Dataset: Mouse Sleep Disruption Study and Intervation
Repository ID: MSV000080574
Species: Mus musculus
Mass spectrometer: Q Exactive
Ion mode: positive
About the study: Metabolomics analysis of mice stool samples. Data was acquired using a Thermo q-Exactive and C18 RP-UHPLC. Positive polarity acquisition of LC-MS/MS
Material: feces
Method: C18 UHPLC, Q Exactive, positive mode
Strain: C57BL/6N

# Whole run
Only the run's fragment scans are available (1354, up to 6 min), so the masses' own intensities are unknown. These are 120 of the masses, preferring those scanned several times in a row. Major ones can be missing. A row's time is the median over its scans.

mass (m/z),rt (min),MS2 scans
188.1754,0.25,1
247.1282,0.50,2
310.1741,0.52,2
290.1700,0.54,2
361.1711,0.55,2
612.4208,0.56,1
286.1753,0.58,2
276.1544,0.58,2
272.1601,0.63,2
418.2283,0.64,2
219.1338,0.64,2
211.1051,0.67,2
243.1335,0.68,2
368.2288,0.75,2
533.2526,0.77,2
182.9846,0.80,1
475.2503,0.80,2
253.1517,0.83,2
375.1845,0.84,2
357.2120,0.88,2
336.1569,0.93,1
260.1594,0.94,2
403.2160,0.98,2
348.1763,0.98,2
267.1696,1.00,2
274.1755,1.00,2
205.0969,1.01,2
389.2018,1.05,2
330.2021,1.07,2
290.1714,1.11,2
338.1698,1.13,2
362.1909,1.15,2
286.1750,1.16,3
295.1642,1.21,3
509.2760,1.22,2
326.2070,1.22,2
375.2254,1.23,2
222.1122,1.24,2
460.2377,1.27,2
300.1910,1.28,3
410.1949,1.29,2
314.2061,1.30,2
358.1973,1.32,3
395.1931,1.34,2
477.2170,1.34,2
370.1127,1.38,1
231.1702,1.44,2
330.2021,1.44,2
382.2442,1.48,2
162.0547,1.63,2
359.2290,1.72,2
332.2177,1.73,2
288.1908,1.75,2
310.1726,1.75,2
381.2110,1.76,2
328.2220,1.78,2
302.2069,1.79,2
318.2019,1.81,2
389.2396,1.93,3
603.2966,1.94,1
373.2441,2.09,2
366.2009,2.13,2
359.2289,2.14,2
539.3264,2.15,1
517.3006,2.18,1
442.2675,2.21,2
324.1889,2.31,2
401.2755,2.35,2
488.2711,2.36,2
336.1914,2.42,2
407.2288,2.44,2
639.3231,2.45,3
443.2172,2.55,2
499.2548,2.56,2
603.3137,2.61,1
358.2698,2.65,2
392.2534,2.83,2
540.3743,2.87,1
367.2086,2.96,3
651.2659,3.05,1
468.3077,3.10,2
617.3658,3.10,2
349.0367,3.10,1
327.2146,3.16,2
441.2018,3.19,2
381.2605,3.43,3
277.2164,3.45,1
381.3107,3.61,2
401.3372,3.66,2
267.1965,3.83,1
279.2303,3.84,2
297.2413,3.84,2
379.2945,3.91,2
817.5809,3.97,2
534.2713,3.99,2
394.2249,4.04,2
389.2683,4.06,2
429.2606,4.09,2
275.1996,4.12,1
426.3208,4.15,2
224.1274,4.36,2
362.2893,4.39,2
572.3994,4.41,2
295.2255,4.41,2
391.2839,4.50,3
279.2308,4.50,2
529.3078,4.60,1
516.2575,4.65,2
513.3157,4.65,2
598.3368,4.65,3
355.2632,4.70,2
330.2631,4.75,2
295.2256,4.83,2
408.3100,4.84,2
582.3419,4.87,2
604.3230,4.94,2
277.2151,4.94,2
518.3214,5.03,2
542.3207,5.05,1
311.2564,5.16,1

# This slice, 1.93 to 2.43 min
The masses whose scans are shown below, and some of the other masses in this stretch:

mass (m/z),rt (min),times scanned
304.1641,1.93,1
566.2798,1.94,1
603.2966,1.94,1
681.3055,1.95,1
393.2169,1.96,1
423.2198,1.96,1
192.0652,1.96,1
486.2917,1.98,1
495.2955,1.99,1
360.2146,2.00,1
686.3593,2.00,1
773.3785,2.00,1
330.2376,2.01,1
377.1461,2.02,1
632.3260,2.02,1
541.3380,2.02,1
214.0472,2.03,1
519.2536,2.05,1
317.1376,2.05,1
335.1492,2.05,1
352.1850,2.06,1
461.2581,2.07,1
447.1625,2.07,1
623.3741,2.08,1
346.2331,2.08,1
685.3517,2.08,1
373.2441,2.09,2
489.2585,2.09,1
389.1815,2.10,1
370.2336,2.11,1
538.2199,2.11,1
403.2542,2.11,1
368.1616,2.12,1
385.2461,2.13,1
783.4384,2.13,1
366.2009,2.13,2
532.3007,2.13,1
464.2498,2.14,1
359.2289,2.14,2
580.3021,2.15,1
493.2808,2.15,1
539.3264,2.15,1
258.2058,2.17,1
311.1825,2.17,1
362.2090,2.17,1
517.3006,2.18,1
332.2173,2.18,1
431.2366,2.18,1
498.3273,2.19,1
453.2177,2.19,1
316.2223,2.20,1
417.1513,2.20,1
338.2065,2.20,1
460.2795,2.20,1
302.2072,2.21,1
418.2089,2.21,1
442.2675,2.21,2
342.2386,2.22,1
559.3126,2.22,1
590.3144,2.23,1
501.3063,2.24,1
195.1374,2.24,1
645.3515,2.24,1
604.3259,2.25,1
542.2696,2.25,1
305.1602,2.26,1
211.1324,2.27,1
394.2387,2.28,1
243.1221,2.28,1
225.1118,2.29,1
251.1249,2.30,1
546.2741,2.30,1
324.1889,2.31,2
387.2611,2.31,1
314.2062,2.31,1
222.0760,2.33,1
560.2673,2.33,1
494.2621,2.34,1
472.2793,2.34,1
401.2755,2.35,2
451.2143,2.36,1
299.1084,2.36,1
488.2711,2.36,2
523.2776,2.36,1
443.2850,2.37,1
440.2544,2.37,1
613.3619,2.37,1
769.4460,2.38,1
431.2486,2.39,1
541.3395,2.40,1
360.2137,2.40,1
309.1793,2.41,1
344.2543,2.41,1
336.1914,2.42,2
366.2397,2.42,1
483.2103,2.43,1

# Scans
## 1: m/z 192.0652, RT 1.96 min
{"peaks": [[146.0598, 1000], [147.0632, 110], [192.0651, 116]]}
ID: [M+H]+ of C10H9NO3; best candidate, uncertain: 5-hydroxyindole-3-acetic acid, O=C(O)Cc1c[nH]c2ccc(O)cc12. Confidence 0.56. Class: Indoles and derivatives.
Ranked candidates for C10H9NO3 [M+H]+: 5-hydroxyindole-3-acetic acid, O=C(O)Cc1c[nH]c2ccc(O)cc12, p=56%; (2-oxo-2,3-dihydro-1H-indol-3-yl)acetic acid, O=C(O)CC1C(O)=Nc2ccccc21, p=7%; something else, p=37%
Fragment ions: 192.0651 precursor; 146.0598 C9H8NO+ loss of CH2O2

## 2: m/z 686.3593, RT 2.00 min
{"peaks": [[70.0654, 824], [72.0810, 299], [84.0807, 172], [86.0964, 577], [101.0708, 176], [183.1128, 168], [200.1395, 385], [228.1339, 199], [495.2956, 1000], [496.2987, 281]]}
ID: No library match. No confident formula. Fragments with one fitting formula: 101.0708 C4H9N2O+, 86.0964 C5H12N+, 84.0807 C5H10N+, 72.0810 C4H10N+, 70.0654 C4H8N+.

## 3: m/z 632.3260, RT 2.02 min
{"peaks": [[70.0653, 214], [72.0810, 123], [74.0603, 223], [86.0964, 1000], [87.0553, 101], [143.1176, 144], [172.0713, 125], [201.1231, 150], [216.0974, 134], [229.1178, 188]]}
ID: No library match. No confident formula. Fragments with one fitting formula: 87.0553 C3H7N2O+, 86.0964 C5H12N+, 74.0603 C3H8NO+, 72.0810 C4H10N+, 70.0653 C4H8N+.

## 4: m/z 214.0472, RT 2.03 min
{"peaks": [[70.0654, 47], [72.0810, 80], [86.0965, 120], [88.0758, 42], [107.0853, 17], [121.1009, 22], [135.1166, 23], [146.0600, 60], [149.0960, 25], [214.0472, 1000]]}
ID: Comes out with scan 1, and together they fit one molecule, C10H9NO3, as [M+H]+ there and [M+Na]+ here. The ion is then C10H9NNaO3+.

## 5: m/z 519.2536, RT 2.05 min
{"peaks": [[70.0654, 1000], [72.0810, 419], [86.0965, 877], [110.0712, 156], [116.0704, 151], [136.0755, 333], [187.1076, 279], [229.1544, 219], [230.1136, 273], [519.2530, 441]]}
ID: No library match. Ranked ion formulas (unconfirmed): C23H39N2O11+, score 0.21. Fragments with one fitting formula: 116.0704 C5H10NO2+, 86.0965 C5H12N+, 72.0810 C4H10N+, 70.0654 C4H8N+.

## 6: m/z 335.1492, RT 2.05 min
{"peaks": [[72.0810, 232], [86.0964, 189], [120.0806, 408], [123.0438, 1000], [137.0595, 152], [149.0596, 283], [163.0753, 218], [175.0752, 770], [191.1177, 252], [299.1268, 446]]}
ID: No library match. No confident formula. Fragments with one fitting formula: 120.0806 C8H10N+, 86.0964 C5H12N+, 72.0810 C4H10N+.

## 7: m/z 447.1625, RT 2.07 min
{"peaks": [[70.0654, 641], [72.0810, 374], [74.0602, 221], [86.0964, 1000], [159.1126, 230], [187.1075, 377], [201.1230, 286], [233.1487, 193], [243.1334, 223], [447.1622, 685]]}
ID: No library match. Ranked ion formulas (unconfirmed): C18H27N2O11+, score 0.11. Fragments with one fitting formula: 86.0964 C5H12N+, 74.0602 C3H8NO+, 72.0810 C4H10N+, 70.0654 C4H8N+.

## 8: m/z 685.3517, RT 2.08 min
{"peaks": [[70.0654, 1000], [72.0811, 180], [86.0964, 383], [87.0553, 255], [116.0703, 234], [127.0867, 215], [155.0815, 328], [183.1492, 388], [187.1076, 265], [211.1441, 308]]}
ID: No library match. No confident formula. Fragments with one fitting formula: 127.0867 C6H11N2O+, 116.0703 C5H10NO2+, 87.0553 C3H7N2O+, 86.0964 C5H12N+, 72.0811 C4H10N+, 70.0654 C4H8N+.

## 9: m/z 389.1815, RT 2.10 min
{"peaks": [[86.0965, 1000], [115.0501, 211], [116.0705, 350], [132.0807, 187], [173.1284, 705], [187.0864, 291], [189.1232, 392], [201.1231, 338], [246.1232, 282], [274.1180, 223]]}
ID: [M+H]+ of C19H24N4O5; probably NC(CO)C(=O)NC(Cc1c[nH]c2ccccc12)C(=O)N1CCCC1C(=O)O or a near isomer. Confidence 0.73. Class: Carboxylic acids and derivatives.
Fragment ions: 274.1180 C14H16N3O3+; 246.1232 C13H16N3O2+; 201.1231 C9H17N2O3+; 189.1232 C8H17N2O3+; 187.0864 C11H11N2O+; 173.1284 C8H17N2O2+; 132.0807 C9H10N+; 116.0705 C5H10NO2+; 115.0501 C4H7N2O2+; 86.0965 C5H12N+

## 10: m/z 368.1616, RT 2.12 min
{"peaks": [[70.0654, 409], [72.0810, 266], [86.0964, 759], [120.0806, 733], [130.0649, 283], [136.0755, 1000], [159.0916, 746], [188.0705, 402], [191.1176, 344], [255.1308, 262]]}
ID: [M+H]+ of C20H21N3O4; probably Tryptophyltyrosine, NC(Cc1c[nH]c2ccccc12)C(=O)NC(Cc1ccc(O)cc1)C(=O)O or a near isomer. Confidence 0.71. Class: Carboxylic acids and derivatives.
Fragment ions: 191.1176 C11H15N2O+; 188.0705 C11H10NO2+; 159.0916 C10H11N2+; 136.0755 C8H10NO+; 130.0649 C9H8N+; 120.0806 C8H10N+; 86.0964 C5H12N+; 72.0810 C4H10N+; 70.0654 C4H8N+

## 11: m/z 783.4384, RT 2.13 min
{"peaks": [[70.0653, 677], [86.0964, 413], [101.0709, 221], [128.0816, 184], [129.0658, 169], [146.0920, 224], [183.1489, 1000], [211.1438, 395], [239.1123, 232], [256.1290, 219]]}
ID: C34H59N10O11+; most likely C34H58N10O11 as [M+H]+. No structure assigned. Confidence 0.87. Class: Polypeptides.
Fragment ions: 211.1438 C11H19N2O2+; 183.1489 C10H19N2O+; 146.0920 C5H12N3O2+; 129.0658 C5H9N2O2+; 128.0816 C5H10N3O+; 101.0709 C4H9N2O+; 86.0964 C5H12N+; 70.0653 C4H8N+

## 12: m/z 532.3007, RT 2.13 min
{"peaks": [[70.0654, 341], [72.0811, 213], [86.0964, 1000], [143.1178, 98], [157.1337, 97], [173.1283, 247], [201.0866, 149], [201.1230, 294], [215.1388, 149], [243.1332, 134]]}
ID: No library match. Ranked ion formulas (unconfirmed): C28H42N3O7+, score 0.15. Fragments with one fitting formula: 157.1337 C8H17N2O+, 86.0964 C5H12N+, 72.0811 C4H10N+, 70.0654 C4H8N+.

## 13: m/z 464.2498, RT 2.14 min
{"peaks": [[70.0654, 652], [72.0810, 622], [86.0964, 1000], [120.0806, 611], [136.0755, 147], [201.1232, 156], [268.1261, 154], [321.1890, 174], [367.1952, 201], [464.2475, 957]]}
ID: Best ion formula, uncertain: C20H35N5NaO6+. This ion alone may not settle the call. Confidence 0.65.
Fragment ions: 464.2475 precursor; 321.1890 C14H26N4NaO3+; 201.1232 C9H17N2O3+; 136.0755 C8H10NO+; 120.0806 C8H10N+; 86.0964 C5H12N+; 72.0810 C4H10N+; 70.0654 C4H8N+

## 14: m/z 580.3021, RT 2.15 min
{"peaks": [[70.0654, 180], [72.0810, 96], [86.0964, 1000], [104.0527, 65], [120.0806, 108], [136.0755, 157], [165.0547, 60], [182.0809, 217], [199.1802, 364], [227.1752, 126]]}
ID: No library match. No confident formula. Fragments with one fitting formula: 120.0806 C8H10N+, 86.0964 C5H12N+, 72.0810 C4H10N+, 70.0654 C4H8N+.

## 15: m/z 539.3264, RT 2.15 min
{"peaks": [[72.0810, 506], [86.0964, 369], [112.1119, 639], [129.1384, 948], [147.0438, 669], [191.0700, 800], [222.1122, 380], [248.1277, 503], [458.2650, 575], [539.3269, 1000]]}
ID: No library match. No confident formula. Fragments with one fitting formula: 129.1384 C7H17N2+, 112.1119 C7H14N+, 86.0964 C5H12N+, 72.0810 C4H10N+.

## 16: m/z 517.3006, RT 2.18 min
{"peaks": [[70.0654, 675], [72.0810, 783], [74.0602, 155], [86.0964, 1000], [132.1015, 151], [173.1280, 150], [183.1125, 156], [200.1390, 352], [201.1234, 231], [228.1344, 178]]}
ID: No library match. No confident formula. Fragments with one fitting formula: 86.0964 C5H12N+, 74.0602 C3H8NO+, 72.0810 C4H10N+, 70.0654 C4H8N+.

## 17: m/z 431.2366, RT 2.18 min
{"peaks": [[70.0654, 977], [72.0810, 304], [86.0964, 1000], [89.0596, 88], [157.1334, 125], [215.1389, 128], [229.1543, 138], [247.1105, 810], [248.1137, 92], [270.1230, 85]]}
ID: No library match. No confident formula. Fragments with one fitting formula: 89.0596 C4H9O2+, 86.0964 C5H12N+, 72.0810 C4H10N+, 70.0654 C4H8N+.

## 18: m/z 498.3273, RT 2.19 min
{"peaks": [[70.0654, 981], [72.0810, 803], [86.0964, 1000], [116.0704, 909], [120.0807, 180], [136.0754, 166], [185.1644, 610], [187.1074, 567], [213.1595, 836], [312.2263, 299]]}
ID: C24H44N5O6+; most likely C24H43N5O6 as [M+H]+. No structure assigned. Confidence 0.86. Class: Polypeptides.
Fragment ions: 312.2263 C16H30N3O3+; 213.1595 C11H21N2O2+; 187.1074 C8H15N2O3+; 185.1644 C10H21N2O+; 136.0754 C8H10NO+; 120.0807 C8H10N+; 116.0704 C5H10NO2+; 86.0964 C5H12N+; 72.0810 C4H10N+; 70.0654 C4H8N+

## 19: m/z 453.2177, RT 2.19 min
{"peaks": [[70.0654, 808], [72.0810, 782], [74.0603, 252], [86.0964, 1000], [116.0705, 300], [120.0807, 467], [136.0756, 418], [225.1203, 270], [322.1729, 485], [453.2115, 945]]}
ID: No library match. No confident formula. Fragments with one fitting formula: 120.0807 C8H10N+, 116.0705 C5H10NO2+, 86.0964 C5H12N+, 74.0603 C3H8NO+, 72.0810 C4H10N+, 70.0654 C4H8N+.

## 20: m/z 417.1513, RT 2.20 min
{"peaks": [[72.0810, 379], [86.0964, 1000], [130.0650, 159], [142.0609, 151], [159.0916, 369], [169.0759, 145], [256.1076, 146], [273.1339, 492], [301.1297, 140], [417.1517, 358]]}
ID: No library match. Ranked ion formulas (unconfirmed): C18H21N6O6+, score 0.18. Fragments with one fitting formula: 159.0916 C10H11N2+, 130.0650 C9H8N+, 86.0964 C5H12N+, 72.0810 C4H10N+.

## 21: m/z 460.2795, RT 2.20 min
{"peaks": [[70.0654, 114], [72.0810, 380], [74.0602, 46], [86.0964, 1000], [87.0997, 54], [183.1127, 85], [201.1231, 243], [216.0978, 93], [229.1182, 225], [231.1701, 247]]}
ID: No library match. Ranked ion formulas (unconfirmed): C25H38N3O5+, score 0.25. Fragments with one fitting formula: 86.0964 C5H12N+, 72.0810 C4H10N+, 70.0654 C4H8N+.

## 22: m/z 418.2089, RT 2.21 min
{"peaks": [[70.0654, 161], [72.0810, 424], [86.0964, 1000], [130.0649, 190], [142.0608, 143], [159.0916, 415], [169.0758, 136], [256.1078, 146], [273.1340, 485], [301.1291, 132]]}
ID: [M+H]+ of C20H27N5O5; probably CC(C)C(NC(=O)C(Cc1c[nH]c2ccccc12)NC(=O)C(N)CC(N)=O)C(=O)O or a near isomer. Confidence 0.72.
Fragment ions: 301.1291 C15H17N4O3+; 273.1340 C14H17N4O2+; 256.1078 C14H14N3O2+; 169.0758 C11H9N2+; 159.0916 C10H11N2+; 142.0608 C5H8N3O2+; 130.0649 C9H8N+; 86.0964 C5H12N+; 72.0810 C4H10N+; 70.0654 C4H8N+

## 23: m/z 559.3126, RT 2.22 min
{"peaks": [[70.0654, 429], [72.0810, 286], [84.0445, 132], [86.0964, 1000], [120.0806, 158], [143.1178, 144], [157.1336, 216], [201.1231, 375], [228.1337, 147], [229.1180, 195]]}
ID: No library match. No confident formula. Fragments with one fitting formula: 157.1336 C8H17N2O+, 120.0806 C8H10N+, 86.0964 C5H12N+, 84.0445 C4H6NO+, 72.0810 C4H10N+, 70.0654 C4H8N+.

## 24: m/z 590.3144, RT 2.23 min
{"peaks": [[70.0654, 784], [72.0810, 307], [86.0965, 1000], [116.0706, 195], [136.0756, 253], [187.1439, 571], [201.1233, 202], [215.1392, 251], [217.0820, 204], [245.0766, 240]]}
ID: Best ion formula, uncertain: C27H45N5NaO8+. This ion alone may not settle the call. Confidence 0.55.
Fragment ions: 245.0766 C9H13N2O6+; 201.1233 C9H17N2O3+; 187.1439 C9H19N2O2+; 136.0756 C8H10NO+; 116.0706 C5H10NO2+; 86.0965 C5H12N+; 72.0810 C4H10N+; 70.0654 C4H8N+

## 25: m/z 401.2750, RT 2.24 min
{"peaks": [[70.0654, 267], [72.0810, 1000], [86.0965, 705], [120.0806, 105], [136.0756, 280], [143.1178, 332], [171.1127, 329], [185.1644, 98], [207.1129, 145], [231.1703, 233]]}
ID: [M+H]+ of C19H36N4O5; a weak lead is CCC(C)C(NC(=O)C(NC(=O)C(C)NC(=O)C(N)C(C)C)C(C)C)C(=O)O or something close to it. Confidence 0.51.
Fragment ions: 231.1703 C11H23N2O3+; 207.1129 C11H15N2O2+; 185.1644 C10H21N2O+; 171.1127 C8H15N2O2+; 143.1178 C7H15N2O+; 136.0756 C8H10NO+; 120.0806 C8H10N+; 86.0965 C5H12N+; 72.0810 C4H10N+; 70.0654 C4H8N+

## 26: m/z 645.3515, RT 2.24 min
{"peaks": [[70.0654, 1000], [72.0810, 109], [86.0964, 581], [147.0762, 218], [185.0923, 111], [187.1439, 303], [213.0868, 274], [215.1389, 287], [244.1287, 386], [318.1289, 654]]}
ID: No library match. No confident formula. Fragments with one fitting formula: 147.0762 C5H11N2O3+, 86.0964 C5H12N+, 72.0810 C4H10N+, 70.0654 C4H8N+.

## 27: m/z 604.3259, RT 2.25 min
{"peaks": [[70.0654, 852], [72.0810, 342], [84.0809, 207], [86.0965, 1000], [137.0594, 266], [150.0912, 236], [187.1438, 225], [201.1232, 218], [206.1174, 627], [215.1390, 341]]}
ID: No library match. No confident formula. Fragments with one fitting formula: 86.0965 C5H12N+, 84.0809 C5H10N+, 72.0810 C4H10N+, 70.0654 C4H8N+.

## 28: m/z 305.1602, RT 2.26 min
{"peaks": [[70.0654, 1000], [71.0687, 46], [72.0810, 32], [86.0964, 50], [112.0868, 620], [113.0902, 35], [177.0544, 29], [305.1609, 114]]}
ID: Best ion formula, uncertain: C15H21N4O3+. Confidence 0.54.
Ranked candidates for C15H20N4O3 [M+H]+: COc1cc(C=CC(=O)NC2CCCN2C(=N)N)ccc1O (in silico), p=13%; something else, p=87%
Fragment ions: 305.1609 precursor; 112.0868 C5H10N3+; 86.0964 C5H12N+; 70.0654 C4H8N+

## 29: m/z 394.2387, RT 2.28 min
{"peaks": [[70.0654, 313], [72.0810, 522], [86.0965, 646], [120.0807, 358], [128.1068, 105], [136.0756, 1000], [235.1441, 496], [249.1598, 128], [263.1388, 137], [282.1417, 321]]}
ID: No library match. No confident formula. Fragments with one fitting formula: 120.0807 C8H10N+, 86.0965 C5H12N+, 72.0810 C4H10N+, 70.0654 C4H8N+.

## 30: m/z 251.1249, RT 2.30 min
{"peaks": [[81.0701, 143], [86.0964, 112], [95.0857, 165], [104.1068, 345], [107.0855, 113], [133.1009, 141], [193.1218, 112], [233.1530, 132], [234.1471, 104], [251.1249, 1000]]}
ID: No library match. No confident formula. Fragments with one fitting formula: 107.0855 C8H11+, 104.1068 C5H14NO+, 95.0857 C7H11+, 86.0964 C5H12N+, 81.0701 C6H9+.

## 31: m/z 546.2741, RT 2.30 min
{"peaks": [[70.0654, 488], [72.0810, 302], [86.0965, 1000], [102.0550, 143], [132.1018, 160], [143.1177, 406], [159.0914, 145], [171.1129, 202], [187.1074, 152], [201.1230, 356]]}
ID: C23H40N5O10+; most likely C23H39N5O10 as [M+H]+. No structure assigned. Confidence 0.76.
Fragment ions: 201.1230 C9H17N2O3+; 187.1074 C8H15N2O3+; 171.1129 C8H15N2O2+; 159.0914 C10H11N2+; 143.1177 C7H15N2O+; 132.1018 C6H14NO2+; 102.0550 C4H8NO2+; 86.0965 C5H12N+; 72.0810 C4H10N+; 70.0654 C4H8N+

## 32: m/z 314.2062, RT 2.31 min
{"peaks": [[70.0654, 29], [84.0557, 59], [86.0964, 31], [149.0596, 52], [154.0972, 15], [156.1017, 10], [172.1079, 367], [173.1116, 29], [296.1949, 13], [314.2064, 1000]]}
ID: [M+H]+ of C15H27N3O4; best candidate, uncertain: CC(C)=CCCC(C(=O)O)C1CN(CC(O)CCO)C(=N)N1. Confidence 0.53.
Ranked candidates for C15H27N3O4 [M+H]+: CC(C)=CCCC(C(=O)O)C1CN(CC(O)CCO)C(=N)N1, p=53%; something else, p=47%
Fragment ions: 314.2064 precursor; 172.1079 C7H14N3O2+; 154.0972 C7H12N3O+; 149.0596 C9H9O2+; 86.0964 C5H12N+; 84.0557 C3H6N3+; 70.0654 C4H8N+

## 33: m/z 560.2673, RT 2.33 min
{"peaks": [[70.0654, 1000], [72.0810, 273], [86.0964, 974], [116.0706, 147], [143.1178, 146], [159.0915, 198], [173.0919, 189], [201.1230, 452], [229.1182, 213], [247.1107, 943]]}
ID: Best ion formula, uncertain: C25H39N5NaO8+. This ion alone may not settle the call. Confidence 0.63.
Fragment ions: 247.1107 C18H15O+; 229.1182 C10H17N2O4+; 201.1230 C9H17N2O3+; 173.0919 C7H13N2O3+; 159.0915 C10H11N2+; 143.1178 C7H15N2O+; 116.0706 C5H10NO2+; 86.0964 C5H12N+; 72.0810 C4H10N+; 70.0654 C4H8N+

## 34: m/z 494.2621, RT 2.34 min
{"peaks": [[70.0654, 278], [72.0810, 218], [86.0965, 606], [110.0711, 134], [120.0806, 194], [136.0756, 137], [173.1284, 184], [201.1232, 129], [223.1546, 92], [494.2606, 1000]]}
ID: C26H37N3NaO5+; most likely C26H37N3O5 as [M+Na]+. No structure assigned. Confidence 0.88. Class: Phenols. This ion alone may not settle the call.
Fragment ions: 494.2606 precursor; 223.1546 C10H23O5+; 201.1232 C9H17N2O3+; 173.1284 C8H17N2O2+; 136.0756 C8H10NO+; 120.0806 C8H10N+; 110.0711 C5H8N3+; 86.0965 C5H12N+; 72.0810 C4H10N+; 70.0654 C4H8N+

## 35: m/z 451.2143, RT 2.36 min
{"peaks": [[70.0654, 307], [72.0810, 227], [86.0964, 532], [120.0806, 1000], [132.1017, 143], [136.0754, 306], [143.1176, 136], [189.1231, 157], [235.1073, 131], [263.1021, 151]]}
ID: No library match. No confident formula. Fragments with one fitting formula: 120.0806 C8H10N+, 86.0964 C5H12N+, 72.0810 C4H10N+, 70.0654 C4H8N+.

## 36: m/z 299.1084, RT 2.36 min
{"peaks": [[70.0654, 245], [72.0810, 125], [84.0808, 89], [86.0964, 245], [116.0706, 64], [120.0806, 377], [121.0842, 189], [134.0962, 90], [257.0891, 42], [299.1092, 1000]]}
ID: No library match. No confident formula. Fragments with one fitting formula: 86.0964 C5H12N+, 84.0808 C5H10N+, 72.0810 C4H10N+, 70.0654 C4H8N+.

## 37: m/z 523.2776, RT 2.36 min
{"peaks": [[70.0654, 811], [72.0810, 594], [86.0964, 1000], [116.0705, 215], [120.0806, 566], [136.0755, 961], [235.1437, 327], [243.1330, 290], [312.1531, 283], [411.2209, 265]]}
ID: Best ion formula, uncertain: C25H39N4O8+. This ion alone may not settle the call. Confidence 0.72.
Fragment ions: 411.2209 C19H31N4O6+; 243.1330 C11H19N2O4+; 235.1437 C13H19N2O2+; 136.0755 C8H10NO+; 120.0806 C8H10N+; 116.0705 C5H10NO2+; 86.0964 C5H12N+; 72.0810 C4H10N+; 70.0654 C4H8N+

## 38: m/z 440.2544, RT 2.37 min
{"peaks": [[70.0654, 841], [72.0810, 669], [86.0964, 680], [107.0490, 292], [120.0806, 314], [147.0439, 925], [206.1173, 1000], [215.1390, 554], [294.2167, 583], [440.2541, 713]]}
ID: Best ion formula, uncertain: C25H34N3O4+. Confidence 0.69.
Fragment ions: 440.2541 precursor; 294.2167 C16H28N3O2+; 215.1390 C10H19N2O3+; 206.1173 C12H16NO2+; 147.0439 C9H7O2+; 120.0806 C8H10N+; 107.0490 C7H7O+; 86.0964 C5H12N+; 72.0810 C4H10N+; 70.0654 C4H8N+

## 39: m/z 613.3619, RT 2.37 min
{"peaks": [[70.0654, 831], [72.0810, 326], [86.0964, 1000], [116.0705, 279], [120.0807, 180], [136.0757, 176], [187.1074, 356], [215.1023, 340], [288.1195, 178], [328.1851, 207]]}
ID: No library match. No confident formula. Fragments with one fitting formula: 120.0807 C8H10N+, 116.0705 C5H10NO2+, 86.0964 C5H12N+, 72.0810 C4H10N+, 70.0654 C4H8N+.

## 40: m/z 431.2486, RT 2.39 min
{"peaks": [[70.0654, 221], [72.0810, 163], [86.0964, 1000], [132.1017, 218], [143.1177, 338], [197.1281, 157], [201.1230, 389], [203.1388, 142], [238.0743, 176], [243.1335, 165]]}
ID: C19H35N4O7+; most likely C19H34N4O7 as [M+H]+. No structure assigned. Confidence 0.90.
Fragment ions: 243.1335 C11H19N2O4+; 203.1388 C9H19N2O3+; 201.1230 C9H17N2O3+; 197.1281 C10H17N2O2+; 143.1177 C7H15N2O+; 132.1017 C6H14NO2+; 86.0964 C5H12N+; 72.0810 C4H10N+; 70.0654 C4H8N+

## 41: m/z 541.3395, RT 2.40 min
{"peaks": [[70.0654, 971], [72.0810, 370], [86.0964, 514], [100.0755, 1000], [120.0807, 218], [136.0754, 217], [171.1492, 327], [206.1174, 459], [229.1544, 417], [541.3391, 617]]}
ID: C30H45N4O5+; most likely C30H44N4O5 as [M+H]+. No structure assigned. This scan alone may not settle the call. Confidence 0.79.
Fragment ions: 541.3391 precursor; 229.1544 C11H21N2O3+; 206.1174 C12H16NO2+; 171.1492 C9H19N2O+; 136.0754 C8H10NO+; 120.0807 C8H10N+; 100.0755 C5H10NO+; 86.0964 C5H12N+; 72.0810 C4H10N+; 70.0654 C4H8N+

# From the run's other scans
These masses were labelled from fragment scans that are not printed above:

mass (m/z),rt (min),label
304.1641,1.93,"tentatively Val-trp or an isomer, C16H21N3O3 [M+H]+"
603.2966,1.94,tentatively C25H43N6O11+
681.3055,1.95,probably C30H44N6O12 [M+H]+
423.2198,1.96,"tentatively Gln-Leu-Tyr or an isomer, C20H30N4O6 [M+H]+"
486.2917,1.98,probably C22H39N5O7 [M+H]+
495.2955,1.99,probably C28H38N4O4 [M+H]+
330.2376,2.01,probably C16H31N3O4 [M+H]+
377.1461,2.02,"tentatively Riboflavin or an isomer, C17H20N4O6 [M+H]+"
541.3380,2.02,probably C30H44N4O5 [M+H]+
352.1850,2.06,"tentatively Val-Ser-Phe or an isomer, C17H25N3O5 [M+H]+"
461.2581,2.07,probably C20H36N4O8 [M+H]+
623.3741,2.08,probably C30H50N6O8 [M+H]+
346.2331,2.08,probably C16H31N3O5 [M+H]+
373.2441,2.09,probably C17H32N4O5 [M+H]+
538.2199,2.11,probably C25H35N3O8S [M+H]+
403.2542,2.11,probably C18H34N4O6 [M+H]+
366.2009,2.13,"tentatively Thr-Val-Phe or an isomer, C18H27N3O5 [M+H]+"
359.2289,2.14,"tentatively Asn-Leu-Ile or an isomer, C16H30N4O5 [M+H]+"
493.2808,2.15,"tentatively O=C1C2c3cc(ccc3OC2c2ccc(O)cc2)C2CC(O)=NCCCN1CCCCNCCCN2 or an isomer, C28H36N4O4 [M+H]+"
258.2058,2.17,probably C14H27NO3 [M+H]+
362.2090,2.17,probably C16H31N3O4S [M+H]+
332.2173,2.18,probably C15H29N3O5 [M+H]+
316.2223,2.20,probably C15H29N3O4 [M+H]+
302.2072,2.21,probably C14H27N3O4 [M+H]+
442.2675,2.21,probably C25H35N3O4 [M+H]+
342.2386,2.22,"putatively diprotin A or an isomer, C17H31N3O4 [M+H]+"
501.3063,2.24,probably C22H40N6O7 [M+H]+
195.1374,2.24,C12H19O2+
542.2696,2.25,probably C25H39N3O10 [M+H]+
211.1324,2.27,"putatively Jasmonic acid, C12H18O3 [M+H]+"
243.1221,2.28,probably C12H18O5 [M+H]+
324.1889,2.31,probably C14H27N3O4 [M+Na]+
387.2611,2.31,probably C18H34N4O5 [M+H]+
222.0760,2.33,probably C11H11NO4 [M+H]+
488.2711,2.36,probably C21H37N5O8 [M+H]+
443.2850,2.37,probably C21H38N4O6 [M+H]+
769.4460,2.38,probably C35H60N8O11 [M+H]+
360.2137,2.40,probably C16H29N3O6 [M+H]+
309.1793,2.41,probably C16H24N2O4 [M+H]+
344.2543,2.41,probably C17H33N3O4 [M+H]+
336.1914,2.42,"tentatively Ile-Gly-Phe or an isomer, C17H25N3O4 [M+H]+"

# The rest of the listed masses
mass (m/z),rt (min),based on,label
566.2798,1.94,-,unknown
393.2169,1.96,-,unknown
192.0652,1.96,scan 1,"tentatively 5-hydroxyindole-3-acetic acid, C10H9NO3 [M+H]+"
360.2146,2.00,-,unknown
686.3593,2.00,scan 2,unknown
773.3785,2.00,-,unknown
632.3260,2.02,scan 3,unknown
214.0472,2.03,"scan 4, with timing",probably [M+Na]+ of the molecule that gives 192.0652 (tentatively 5-hydroxyindole-3-acetic acid)
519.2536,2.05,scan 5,unknown
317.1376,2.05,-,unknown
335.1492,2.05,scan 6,unknown
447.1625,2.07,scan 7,unknown
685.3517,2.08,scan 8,unknown
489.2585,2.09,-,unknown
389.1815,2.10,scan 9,"likely NC(CO)C(=O)NC(Cc1c[nH]c2ccccc12)C(=O)N1CCCC1C(=O)O or an isomer, C19H24N4O5 [M+H]+"
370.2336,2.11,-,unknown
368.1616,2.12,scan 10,"likely Tryptophyltyrosine or an isomer, C20H21N3O4 [M+H]+"
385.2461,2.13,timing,probably [M+H-H2O]+ of the molecule that gives 403.2542 (C18H34N4O6)
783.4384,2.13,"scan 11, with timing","probably C34H58N10O11 [M+H]+, though it may just be [2M+K]+ of the molecule that gives 373.2441 (C17H32N4O5)"
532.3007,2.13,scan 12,unknown
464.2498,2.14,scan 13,tentatively C20H35N5NaO6+
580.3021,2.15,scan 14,unknown
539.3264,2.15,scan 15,unknown
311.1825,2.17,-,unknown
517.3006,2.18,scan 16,unknown
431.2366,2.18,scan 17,unknown
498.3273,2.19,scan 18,probably C24H43N5O6 [M+H]+
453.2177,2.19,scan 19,unknown
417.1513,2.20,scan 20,unknown
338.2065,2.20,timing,probably [M+Na]+ of the molecule that gives 316.2223 (C15H29N3O4)
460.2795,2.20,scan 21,unknown
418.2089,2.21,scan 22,"likely CC(C)C(NC(=O)C(Cc1c[nH]c2ccccc12)NC(=O)C(N)CC(N)=O)C(=O)O or an isomer, C20H27N5O5 [M+H]+"
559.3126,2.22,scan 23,unknown
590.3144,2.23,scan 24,tentatively C27H45N5NaO8+
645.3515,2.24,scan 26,unknown
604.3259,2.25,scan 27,unknown
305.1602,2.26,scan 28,tentatively C15H21N4O3+
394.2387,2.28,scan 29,unknown
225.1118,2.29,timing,probably [M+H-H2O]+ of the molecule that gives 243.1221 (C12H18O5)
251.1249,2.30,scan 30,unknown
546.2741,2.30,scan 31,probably C23H39N5O10 [M+H]+
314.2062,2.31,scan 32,"tentatively CC(C)=CCCC(C(=O)O)C1CN(CC(O)CCO)C(=N)N1, C15H27N3O4 [M+H]+"
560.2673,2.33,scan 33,tentatively C25H39N5NaO8+
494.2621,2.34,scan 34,probably C26H37N3O5 [M+Na]+
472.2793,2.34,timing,probably [M+H]+ of the molecule that gives 494.2621 (C26H37N3O5)
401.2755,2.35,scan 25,"tentatively CCC(C)C(NC(=O)C(NC(=O)C(C)NC(=O)C(N)C(C)C)C(C)C)C(=O)O or an isomer, C19H36N4O5 [M+H]+"
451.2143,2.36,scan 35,unknown
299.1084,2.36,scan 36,unknown
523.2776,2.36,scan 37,tentatively C25H39N4O8+
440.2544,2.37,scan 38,tentatively C25H34N3O4+
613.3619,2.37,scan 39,unknown
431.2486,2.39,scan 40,probably C19H34N4O7 [M+H]+
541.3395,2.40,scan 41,probably C30H44N4O5 [M+H]+
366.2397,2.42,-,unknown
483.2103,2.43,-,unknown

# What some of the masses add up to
- At 1.96 min, 2 masses probably come from one molecule, tentatively 5-hydroxyindole-3-acetic acid (C10H9NO3): 192.0652 [M+H]+ and 214.0472 [M+Na]+.
- At 2.11 min, 2 masses probably come from one molecule, C18H34N4O6: 403.2542 [M+H]+ and 385.2461 [M+H-H2O]+.
- At 2.20 min, 2 masses probably come from one molecule, C15H29N3O4: 316.2223 [M+H]+ and 338.2065 [M+Na]+.
- At 2.28 min, 2 masses probably come from one molecule, C12H18O5: 243.1221 [M+H]+ and 225.1118 [M+H-H2O]+.
- At 2.34 min, 2 masses probably come from one molecule, C26H37N3O5: 494.2621 [M+Na]+ and 472.2793 [M+H]+.